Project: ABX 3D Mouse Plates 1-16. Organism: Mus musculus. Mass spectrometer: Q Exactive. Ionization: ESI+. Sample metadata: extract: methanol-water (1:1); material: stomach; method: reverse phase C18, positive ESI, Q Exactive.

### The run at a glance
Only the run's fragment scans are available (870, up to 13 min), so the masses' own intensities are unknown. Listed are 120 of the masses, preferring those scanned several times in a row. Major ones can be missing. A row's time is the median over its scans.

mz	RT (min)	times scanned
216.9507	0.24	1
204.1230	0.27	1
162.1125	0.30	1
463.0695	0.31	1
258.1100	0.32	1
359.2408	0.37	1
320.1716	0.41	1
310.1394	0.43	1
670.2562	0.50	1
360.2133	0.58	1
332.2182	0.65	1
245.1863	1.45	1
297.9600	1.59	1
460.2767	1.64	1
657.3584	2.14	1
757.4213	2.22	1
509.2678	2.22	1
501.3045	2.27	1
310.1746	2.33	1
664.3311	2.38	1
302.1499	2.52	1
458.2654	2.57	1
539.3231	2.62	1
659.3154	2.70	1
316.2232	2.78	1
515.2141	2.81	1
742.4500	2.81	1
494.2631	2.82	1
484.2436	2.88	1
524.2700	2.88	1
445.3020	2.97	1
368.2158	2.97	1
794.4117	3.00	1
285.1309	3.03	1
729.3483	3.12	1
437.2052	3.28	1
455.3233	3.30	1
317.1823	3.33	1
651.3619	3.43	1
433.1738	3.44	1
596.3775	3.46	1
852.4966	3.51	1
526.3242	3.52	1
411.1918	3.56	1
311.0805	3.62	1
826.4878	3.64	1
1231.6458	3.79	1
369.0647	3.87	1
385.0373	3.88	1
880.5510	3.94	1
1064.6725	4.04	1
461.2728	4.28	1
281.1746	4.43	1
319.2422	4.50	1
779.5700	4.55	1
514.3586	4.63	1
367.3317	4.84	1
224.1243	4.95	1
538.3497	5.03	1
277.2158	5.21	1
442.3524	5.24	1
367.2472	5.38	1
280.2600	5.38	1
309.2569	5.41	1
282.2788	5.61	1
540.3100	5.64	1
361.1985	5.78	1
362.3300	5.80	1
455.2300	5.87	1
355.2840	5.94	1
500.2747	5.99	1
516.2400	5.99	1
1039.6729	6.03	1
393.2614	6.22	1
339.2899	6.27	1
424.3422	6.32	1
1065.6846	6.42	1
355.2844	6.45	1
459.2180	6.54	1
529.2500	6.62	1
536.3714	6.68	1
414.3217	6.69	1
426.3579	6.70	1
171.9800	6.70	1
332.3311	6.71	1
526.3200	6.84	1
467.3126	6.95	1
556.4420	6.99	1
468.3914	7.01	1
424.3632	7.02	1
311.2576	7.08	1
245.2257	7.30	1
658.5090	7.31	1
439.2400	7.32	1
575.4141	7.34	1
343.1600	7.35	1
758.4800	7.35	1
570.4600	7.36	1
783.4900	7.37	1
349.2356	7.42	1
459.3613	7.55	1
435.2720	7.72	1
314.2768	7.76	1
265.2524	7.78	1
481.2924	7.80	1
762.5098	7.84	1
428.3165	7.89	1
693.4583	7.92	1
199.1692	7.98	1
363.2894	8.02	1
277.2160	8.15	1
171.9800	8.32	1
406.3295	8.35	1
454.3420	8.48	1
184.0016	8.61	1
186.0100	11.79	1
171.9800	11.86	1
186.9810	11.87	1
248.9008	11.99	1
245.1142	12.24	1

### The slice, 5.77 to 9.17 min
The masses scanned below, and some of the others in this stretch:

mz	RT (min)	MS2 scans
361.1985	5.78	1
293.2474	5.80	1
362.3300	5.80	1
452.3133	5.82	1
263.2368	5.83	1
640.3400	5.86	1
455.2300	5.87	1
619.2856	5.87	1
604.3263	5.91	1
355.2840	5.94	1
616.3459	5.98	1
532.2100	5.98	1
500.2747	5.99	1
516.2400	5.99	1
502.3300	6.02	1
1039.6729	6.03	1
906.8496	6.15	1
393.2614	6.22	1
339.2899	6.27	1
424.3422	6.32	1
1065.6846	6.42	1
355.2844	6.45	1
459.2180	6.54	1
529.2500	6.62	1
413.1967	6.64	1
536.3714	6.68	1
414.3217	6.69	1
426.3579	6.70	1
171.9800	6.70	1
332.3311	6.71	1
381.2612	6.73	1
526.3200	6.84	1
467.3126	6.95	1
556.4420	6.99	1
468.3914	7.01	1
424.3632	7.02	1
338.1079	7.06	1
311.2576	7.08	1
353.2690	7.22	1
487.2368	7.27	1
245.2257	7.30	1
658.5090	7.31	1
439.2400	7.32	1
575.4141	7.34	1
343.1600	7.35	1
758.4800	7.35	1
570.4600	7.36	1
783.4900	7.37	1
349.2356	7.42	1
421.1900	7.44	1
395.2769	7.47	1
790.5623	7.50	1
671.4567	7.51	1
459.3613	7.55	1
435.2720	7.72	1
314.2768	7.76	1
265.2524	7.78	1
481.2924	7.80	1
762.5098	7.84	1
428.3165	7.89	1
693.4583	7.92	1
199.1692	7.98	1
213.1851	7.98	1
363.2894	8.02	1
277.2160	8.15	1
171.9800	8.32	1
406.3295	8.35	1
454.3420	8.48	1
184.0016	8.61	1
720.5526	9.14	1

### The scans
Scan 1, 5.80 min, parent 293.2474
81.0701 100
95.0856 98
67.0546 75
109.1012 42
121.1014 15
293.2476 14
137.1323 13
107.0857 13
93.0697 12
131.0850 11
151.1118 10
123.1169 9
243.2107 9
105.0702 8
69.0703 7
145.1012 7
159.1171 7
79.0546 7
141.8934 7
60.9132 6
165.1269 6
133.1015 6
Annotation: Tentatively the lipid FA 18:3 methyl ester (C19H32O2, [M+H]+). Confidence 0.53.
Assigned peaks:
293.2476: precursor
243.2107: C18H27+
165.1269: C11H17O+
159.1171: C12H15+
151.1118: C10H15O+
145.1012: C11H13+
137.1323: C10H17+
133.1015: C10H13+
131.0850: C10H11+
123.1169: C9H15+
121.1014: C9H13+
109.1012: C8H13+
107.0857: C8H11+
105.0702: C8H9+
95.0856: C7H11+
93.0697: C7H9+
81.0701: C6H9+
79.0546: C6H7+
69.0703: C5H9+
67.0546: C5H7+

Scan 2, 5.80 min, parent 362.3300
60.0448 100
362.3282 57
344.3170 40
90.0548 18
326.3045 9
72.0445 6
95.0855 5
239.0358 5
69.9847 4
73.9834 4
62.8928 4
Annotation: Small ions: 95.0855 C7H11+, 90.0548 C3H8NO2+, 72.0445 C3H6NO+, 60.0448 C2H6NO+.

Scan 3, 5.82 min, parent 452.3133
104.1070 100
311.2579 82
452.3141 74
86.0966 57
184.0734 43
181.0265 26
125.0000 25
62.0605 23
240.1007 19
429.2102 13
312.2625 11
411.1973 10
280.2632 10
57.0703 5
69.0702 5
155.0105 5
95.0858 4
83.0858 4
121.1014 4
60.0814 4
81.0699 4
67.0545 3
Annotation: Ion C22H47NO6P+, likely [M+H]+ of C22H46NO6P; structure open. Confidence 0.94. Class: Glycerophospholipids.
Assigned peaks:
452.3141: precursor
311.2579: C19H35O3+
280.2632: C18H34NO+
240.1007: C8H19NO5P+
184.0734: C5H15NO4P+
181.0265: C5H10O5P+
155.0105: C3H8O5P+
125.0000: C2H6O4P+
121.1014: C9H13+
104.1070: C5H14NO+
95.0858: C7H11+
86.0966: C5H12N+
83.0858: C6H11+
69.0702: C5H9+
62.0605: C2H8NO+
57.0703: C4H9+

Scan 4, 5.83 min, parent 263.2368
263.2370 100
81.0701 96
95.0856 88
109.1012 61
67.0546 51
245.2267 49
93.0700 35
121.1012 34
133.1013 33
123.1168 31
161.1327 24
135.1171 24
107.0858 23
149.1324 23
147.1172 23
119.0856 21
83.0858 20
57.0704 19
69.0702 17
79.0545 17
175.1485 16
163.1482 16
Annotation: The ion is C18H31O+. Confidence 1.00. Class: Fatty Acyls.
Assigned peaks:
263.2370: precursor
245.2267: C18H29+
175.1485: C13H19+
163.1482: C12H19+
161.1327: C12H17+
149.1324: C11H17+
147.1172: C11H15+
135.1171: C10H15+
133.1013: C10H13+
123.1168: C9H15+
121.1012: C9H13+
119.0856: C9H11+
109.1012: C8H13+
107.0858: C8H11+
95.0856: C7H11+
93.0700: C7H9+
83.0858: C6H11+
81.0701: C6H9+
79.0545: C6H7+
69.0702: C5H9+
67.0546: C5H7+
57.0704: C4H9+

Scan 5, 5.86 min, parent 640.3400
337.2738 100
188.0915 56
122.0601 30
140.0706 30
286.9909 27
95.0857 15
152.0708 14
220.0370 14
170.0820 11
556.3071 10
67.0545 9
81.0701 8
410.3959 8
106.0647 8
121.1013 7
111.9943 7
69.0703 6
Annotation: Candidate ion formulas, none certain: C36H51NO7P+, score 0.26. Small ions: 170.0820 C8H12NO3+, 152.0708 C8H10NO2+, 122.0601 C7H8NO+, 121.1013 C9H13+, 106.0647 C7H8N+, 95.0857 C7H11+, 81.0701 C6H9+, 69.0703 C5H9+, 67.0545 C5H7+.

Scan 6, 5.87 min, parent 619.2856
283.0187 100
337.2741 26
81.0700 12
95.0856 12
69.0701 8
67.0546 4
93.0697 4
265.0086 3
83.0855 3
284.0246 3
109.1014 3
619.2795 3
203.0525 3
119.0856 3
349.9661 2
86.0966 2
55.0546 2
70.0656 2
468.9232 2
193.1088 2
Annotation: Tentatively the lipid LPI 18:2 (C27H49O12P, [M+Na]+). This scan alone may not settle the call. Confidence 0.51.
Assigned peaks:
619.2795: precursor
337.2741: C21H37O3+
283.0187: C6H13NaO9P+
95.0856: C7H11+
81.0700: C6H9+
69.0701: C5H9+

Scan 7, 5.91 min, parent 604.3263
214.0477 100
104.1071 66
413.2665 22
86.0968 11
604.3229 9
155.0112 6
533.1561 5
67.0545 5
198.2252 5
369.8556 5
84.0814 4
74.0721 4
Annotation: Ion C34H47NNaO7+, likely [M+Na]+ of C34H47NO7; structure open. This scan alone may not settle the call. Confidence 0.73.
Assigned peaks:
604.3229: precursor
413.2665: C24H38NaO4+
214.0477: C10H9NNaO3+
104.1071: C5H14NO+
86.0968: C5H12N+
84.0814: C5H10N+
67.0545: C5H7+
Ranked candidates for C34H47NO7 [M+Na]+:
0.12 CC(CCC(=O)O)C1CCC2C3C(O)CC4CC(OC(=O)CC5C(=O)Nc6ccccc65)CCC4(C)C3CC(O)C12C (in silico)
0.88 not listed

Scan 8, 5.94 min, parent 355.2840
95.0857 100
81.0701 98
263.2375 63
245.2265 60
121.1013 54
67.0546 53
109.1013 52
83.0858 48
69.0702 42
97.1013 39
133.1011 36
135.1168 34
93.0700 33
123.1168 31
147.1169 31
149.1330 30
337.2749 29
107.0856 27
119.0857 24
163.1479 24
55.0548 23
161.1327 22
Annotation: Ion C21H39O4+, likely [M+H]+ of C21H38O4; structure open. Confidence 0.97.
Assigned peaks:
337.2749: C21H37O3+
263.2375: C18H31O+
245.2265: C18H29+
163.1479: C12H19+
161.1327: C12H17+
149.1330: C11H17+
147.1169: C11H15+
135.1168: C10H15+
133.1011: C10H13+
123.1168: C9H15+
121.1013: C9H13+
119.0857: C9H11+
109.1013: C8H13+
107.0856: C8H11+
97.1013: C7H13+
95.0857: C7H11+
93.0700: C7H9+
83.0858: C6H11+
81.0701: C6H9+
69.0702: C5H9+
67.0546: C5H7+
55.0548: C4H7+

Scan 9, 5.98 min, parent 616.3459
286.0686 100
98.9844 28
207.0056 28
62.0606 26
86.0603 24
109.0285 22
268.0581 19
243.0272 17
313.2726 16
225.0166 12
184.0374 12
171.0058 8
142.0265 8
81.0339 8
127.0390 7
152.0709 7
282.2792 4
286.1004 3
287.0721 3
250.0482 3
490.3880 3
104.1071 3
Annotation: Tentative composition C27H55NO12P+. Confidence 0.81.
Assigned peaks:
313.2726: C19H37O3+
286.0686: C8H17NO8P+
268.0581: C8H15NO7P+
243.0272: C6H12O8P+
225.0166: C6H10O7P+
207.0056: C6H8O6P+
184.0374: C4H11NO5P+
171.0058: C3H8O6P+
152.0709: C8H10NO2+
142.0265: C2H9NO4P+
127.0390: C6H7O3+
109.0285: C6H5O2+
98.9844: H4O4P+
86.0603: C4H8NO+
81.0339: C5H5O+
62.0606: C2H8NO+

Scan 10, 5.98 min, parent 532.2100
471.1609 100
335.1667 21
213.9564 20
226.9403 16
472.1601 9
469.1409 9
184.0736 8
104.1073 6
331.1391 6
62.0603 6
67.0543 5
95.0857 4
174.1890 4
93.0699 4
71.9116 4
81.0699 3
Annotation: Small ions: 104.1073 C5H14NO+, 67.0543 C5H7+, 62.0603 C2H8NO+.

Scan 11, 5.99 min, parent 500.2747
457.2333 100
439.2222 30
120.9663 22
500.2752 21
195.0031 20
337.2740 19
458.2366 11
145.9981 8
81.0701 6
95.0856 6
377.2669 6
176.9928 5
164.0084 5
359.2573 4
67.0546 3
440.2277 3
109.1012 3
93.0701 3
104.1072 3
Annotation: Tentatively the lipid LPE 18:2 (C23H44NO7P, [M+Na]+). Confidence 0.53.
Assigned peaks:
500.2752: precursor
457.2333: C21H39NaO7P+
439.2222: C21H37NaO6P+
377.2669: C21H38NaO4+
359.2573: C21H36NaO3+
337.2740: C21H37O3+
195.0031: C3H9NaO6P+
176.9928: C3H7NaO5P+
164.0084: C2H8NNaO4P+
145.9981: C2H6NNaO3P+
95.0856: C7H11+
81.0701: C6H9+

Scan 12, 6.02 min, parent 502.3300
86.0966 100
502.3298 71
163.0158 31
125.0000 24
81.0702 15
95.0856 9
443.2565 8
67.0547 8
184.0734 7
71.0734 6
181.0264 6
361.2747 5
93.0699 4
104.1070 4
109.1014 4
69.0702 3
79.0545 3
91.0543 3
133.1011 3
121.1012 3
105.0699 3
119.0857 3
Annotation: Ion C26H49NO6P+, likely [M+H]+ of C26H48NO6P; structure open. Confidence 0.72. Class: Glycerophospholipids.
Assigned peaks:
502.3298: precursor
443.2565: C23H40O6P+
361.2747: C23H37O3+
184.0734: C5H15NO4P+
181.0264: C5H10O5P+
163.0158: C5H8O4P+
125.0000: C2H6O4P+
95.0856: C7H11+
93.0699: C7H9+
86.0966: C5H12N+
81.0702: C6H9+
67.0547: C5H7+

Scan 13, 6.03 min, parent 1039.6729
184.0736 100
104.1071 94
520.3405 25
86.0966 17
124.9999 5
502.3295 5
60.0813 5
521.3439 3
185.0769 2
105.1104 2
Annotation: Tentative composition C52H101N2O14P2+. Confidence 0.80. Class: Glycerophospholipids.
Assigned peaks:
502.3295: C26H49NO6P+
184.0736: C5H15NO4P+
124.9999: C2H6O4P+
104.1071: C5H14NO+
86.0966: C5H12N+
60.0813: C3H10N+

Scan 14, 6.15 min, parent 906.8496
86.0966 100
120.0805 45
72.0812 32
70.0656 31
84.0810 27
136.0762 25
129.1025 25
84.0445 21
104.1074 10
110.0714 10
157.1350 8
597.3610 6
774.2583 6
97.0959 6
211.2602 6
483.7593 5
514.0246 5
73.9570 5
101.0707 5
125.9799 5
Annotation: Small ions: 136.0762 C8H10NO+, 129.1025 C6H13N2O+, 120.0805 C8H10N+, 110.0714 C5H8N3+, 104.1074 C5H14NO+, 101.0707 C4H9N2O+, 86.0966 C5H12N+, 84.0810 C5H10N+, 84.0445 C4H6NO+, 72.0812 C4H10N+, 70.0656 C4H8N+. Possible markers: 136.0762 (tyrosine immonium), 120.0805 (phenylalanine immonium), 86.0966 (leucine or isoleucine immonium).

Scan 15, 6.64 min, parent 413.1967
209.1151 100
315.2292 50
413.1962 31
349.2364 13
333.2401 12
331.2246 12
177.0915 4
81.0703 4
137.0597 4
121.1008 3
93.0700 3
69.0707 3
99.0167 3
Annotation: Tentative composition C19H34NaO6S+. Confidence 0.72.
Assigned peaks:
413.1962: precursor
349.2364: C19H34NaO4+
333.2401: C19H34NaO3+
331.2246: C19H32NaO3+
315.2292: C19H32NaO2+
209.1151: C10H18NaO3+
177.0915: C11H13O2+

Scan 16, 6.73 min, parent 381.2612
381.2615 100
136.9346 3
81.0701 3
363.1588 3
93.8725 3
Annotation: Tentative composition C20H38NaO5+. This ion alone may not settle the call.

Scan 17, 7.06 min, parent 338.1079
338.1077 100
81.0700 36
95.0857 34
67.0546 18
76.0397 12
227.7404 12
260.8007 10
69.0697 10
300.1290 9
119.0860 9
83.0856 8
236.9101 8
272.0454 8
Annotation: Tentative composition C18H18NaO5+. What was isolated is the M+1 isotope of that ion. Confidence 0.69.

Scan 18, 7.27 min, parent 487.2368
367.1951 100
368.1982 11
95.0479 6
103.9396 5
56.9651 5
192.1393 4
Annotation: Candidate ion formulas, none certain: C25H35N4O4S+, score 0.08.

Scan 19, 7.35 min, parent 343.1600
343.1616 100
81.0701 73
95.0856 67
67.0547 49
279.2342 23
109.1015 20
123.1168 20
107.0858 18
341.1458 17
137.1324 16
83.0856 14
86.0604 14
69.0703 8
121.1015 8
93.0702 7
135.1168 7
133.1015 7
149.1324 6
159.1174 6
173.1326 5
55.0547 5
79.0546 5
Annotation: Small ions: 137.1324 C10H17+, 135.1168 C10H15+, 133.1015 C10H13+, 123.1168 C9H15+, 121.1015 C9H13+, 109.1015 C8H13+, 107.0858 C8H11+, 95.0856 C7H11+, 93.0702 C7H9+, 86.0604 C4H8NO+, 83.0856 C6H11+, 81.0701 C6H9+, 79.0546 C6H7+, 69.0703 C5H9+, 67.0547 C5H7+, 55.0547 C4H7+.

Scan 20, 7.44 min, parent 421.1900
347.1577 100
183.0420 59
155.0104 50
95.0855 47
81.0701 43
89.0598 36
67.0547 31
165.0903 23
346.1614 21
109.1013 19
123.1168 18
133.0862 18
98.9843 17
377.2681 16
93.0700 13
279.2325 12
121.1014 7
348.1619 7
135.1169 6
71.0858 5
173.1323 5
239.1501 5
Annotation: Small ions: 173.1323 C13H17+, 135.1169 C10H15+, 133.0862 C6H13O3+, 123.1168 C9H15+, 121.1014 C9H13+, 109.1013 C8H13+, 95.0855 C7H11+, 93.0700 C7H9+, 89.0598 C4H9O2+, 81.0701 C6H9+, 71.0858 C5H11+, 67.0547 C5H7+. Possible markers: 133.0862 (polyethylene glycol unit), 89.0598 (polyethylene glycol unit).

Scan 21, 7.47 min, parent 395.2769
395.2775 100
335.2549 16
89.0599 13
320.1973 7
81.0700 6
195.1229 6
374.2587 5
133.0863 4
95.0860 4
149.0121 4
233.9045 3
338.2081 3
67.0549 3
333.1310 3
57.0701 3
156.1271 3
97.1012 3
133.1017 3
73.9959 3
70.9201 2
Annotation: Tentative composition C21H40NaO5+. Confidence 0.66.
Assigned peaks:
395.2775: precursor
335.2549: C19H36NaO3+
195.1229: C8H19O5+
133.1017: C10H13+
97.1012: C7H13+
95.0860: C7H11+
81.0700: C6H9+
67.0549: C5H7+
57.0701: C4H9+

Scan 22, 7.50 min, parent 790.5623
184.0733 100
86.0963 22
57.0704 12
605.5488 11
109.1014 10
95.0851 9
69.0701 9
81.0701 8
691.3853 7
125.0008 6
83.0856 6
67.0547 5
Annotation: Ion C42H81NO10P+, likely [M+H]+ of C42H80NO10P; structure open. Confidence 0.88. Class: Glycerophospholipids.
Assigned peaks:
605.5488: C39H73O4+
184.0733: C5H15NO4P+
125.0008: C2H6O4P+
109.1014: C8H13+
95.0851: C7H11+
86.0963: C5H12N+
83.0856: C6H11+
81.0701: C6H9+
69.0701: C5H9+
67.0547: C5H7+
57.0704: C4H9+

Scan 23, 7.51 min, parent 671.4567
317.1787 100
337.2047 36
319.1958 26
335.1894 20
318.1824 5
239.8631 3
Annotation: Candidate ion formulas, none certain: C37H69O6P2+, score 0.22.

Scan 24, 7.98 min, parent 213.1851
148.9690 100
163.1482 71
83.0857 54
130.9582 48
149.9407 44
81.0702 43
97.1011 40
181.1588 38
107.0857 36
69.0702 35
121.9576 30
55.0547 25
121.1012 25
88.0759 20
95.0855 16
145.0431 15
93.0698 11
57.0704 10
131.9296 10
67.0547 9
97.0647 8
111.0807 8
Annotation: The ion is C13H25O2+. This scan alone may not settle the call. Confidence 0.98.
Assigned peaks:
181.1588: C12H21O+
163.1482: C12H19+
111.0807: C7H11O+
107.0857: C8H11+
97.1011: C7H13+
97.0647: C6H9O+
95.0855: C7H11+
93.0698: C7H9+
83.0857: C6H11+
81.0702: C6H9+
69.0702: C5H9+
67.0547: C5H7+
57.0704: C4H9+
55.0547: C4H7+
Ranked candidates for C13H26O3 [M+H-H2O]+:
0.06 methyl 5-hydroxydodecanoate, CCCCCCCC(O)CCCC(=O)OC
0.05 methyl 10-hydroxydodecanoate, CCC(O)CCCCCCCCC(=O)OC
0.03 methyl 4-hydroxydodecanoate, CCCCCCCCC(O)CCC(=O)OC
0.86 not listed

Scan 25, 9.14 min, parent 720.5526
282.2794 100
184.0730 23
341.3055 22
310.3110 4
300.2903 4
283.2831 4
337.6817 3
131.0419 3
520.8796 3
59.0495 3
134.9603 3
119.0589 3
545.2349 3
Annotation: Ion C39H79NO8P+, likely [M+H]+ of C39H78NO8P; structure open. Confidence 0.79. Class: Glycerophospholipids.
Assigned peaks:
341.3055: C21H41O3+
310.3110: C20H40NO+
300.2903: C18H38NO2+
282.2794: C18H36NO+
184.0730: C5H15NO4P+
Ranked candidates for C39H78NO8P [M+H]+:
0.14 CCCCCCCCCCCCCCCCCC(=O)OCC(O)COP(=O)(O)OCCNC(=O)CCCCCCCCCCCCCCC
0.86 not listed

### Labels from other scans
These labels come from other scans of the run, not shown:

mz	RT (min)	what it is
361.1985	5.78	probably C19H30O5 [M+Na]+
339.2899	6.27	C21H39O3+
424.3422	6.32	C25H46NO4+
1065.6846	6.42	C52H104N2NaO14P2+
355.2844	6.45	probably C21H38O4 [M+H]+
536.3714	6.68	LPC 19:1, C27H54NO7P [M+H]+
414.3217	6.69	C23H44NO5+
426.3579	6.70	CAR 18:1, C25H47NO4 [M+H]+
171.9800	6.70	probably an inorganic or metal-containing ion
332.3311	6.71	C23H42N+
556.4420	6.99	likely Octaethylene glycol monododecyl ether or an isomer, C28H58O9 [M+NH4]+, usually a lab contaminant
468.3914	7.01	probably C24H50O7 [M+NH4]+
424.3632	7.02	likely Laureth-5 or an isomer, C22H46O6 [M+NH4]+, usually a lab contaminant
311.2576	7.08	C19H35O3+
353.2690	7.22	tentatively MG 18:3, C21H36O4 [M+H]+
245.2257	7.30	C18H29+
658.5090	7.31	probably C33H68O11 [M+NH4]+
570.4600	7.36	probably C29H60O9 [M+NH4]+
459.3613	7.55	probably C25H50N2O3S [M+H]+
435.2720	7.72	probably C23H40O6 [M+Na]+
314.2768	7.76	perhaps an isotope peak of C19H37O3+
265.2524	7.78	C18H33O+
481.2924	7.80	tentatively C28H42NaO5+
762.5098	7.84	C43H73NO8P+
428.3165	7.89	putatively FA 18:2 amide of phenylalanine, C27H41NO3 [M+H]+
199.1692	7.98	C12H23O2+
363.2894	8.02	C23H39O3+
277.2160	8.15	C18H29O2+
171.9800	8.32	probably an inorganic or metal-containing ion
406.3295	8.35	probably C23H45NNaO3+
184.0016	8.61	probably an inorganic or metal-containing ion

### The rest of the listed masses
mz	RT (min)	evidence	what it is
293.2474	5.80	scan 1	tentatively FA 18:3 methyl ester, C19H32O2 [M+H]+
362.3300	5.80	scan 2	no label
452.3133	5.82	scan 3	probably C22H46NO6P [M+H]+
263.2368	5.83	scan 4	C18H31O+
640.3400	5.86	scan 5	no label
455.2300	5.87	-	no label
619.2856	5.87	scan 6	tentatively LPI 18:2, C27H49O12P [M+Na]+
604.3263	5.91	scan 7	probably C34H47NO7 [M+Na]+
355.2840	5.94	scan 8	probably C21H38O4 [M+H]+
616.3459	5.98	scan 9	tentatively C27H55NO12P+
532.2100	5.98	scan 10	no label
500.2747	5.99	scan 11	tentatively LPE 18:2, C23H44NO7P [M+Na]+
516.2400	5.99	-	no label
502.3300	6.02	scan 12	probably C26H48NO6P [M+H]+
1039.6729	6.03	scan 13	tentatively C52H101N2O14P2+
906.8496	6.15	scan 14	no label
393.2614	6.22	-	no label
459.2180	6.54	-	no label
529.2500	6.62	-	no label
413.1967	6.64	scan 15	tentatively C19H34NaO6S+
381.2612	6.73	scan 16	tentatively C20H38NaO5+
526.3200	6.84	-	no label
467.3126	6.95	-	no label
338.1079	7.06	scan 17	perhaps an isotope peak of C18H18NaO5+
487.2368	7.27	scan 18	no label
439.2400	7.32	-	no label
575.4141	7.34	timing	probably [M+Na]+ of the molecule that gives 570.4600 (C29H60O9)
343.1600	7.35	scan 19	no label
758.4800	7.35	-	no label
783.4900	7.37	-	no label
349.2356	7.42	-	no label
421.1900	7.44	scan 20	no label
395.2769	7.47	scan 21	tentatively C21H40NaO5+
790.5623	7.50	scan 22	probably C42H80NO10P [M+H]+
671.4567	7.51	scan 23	no label
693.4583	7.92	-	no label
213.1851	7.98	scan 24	probably C13H25O2+
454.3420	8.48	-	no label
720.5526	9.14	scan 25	probably C39H78NO8P [M+H]+

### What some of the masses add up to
- At 7.36 min, 2 masses probably come from one molecule, C29H60O9: 570.4600 [M+NH4]+ and 575.4141 [M+Na]+.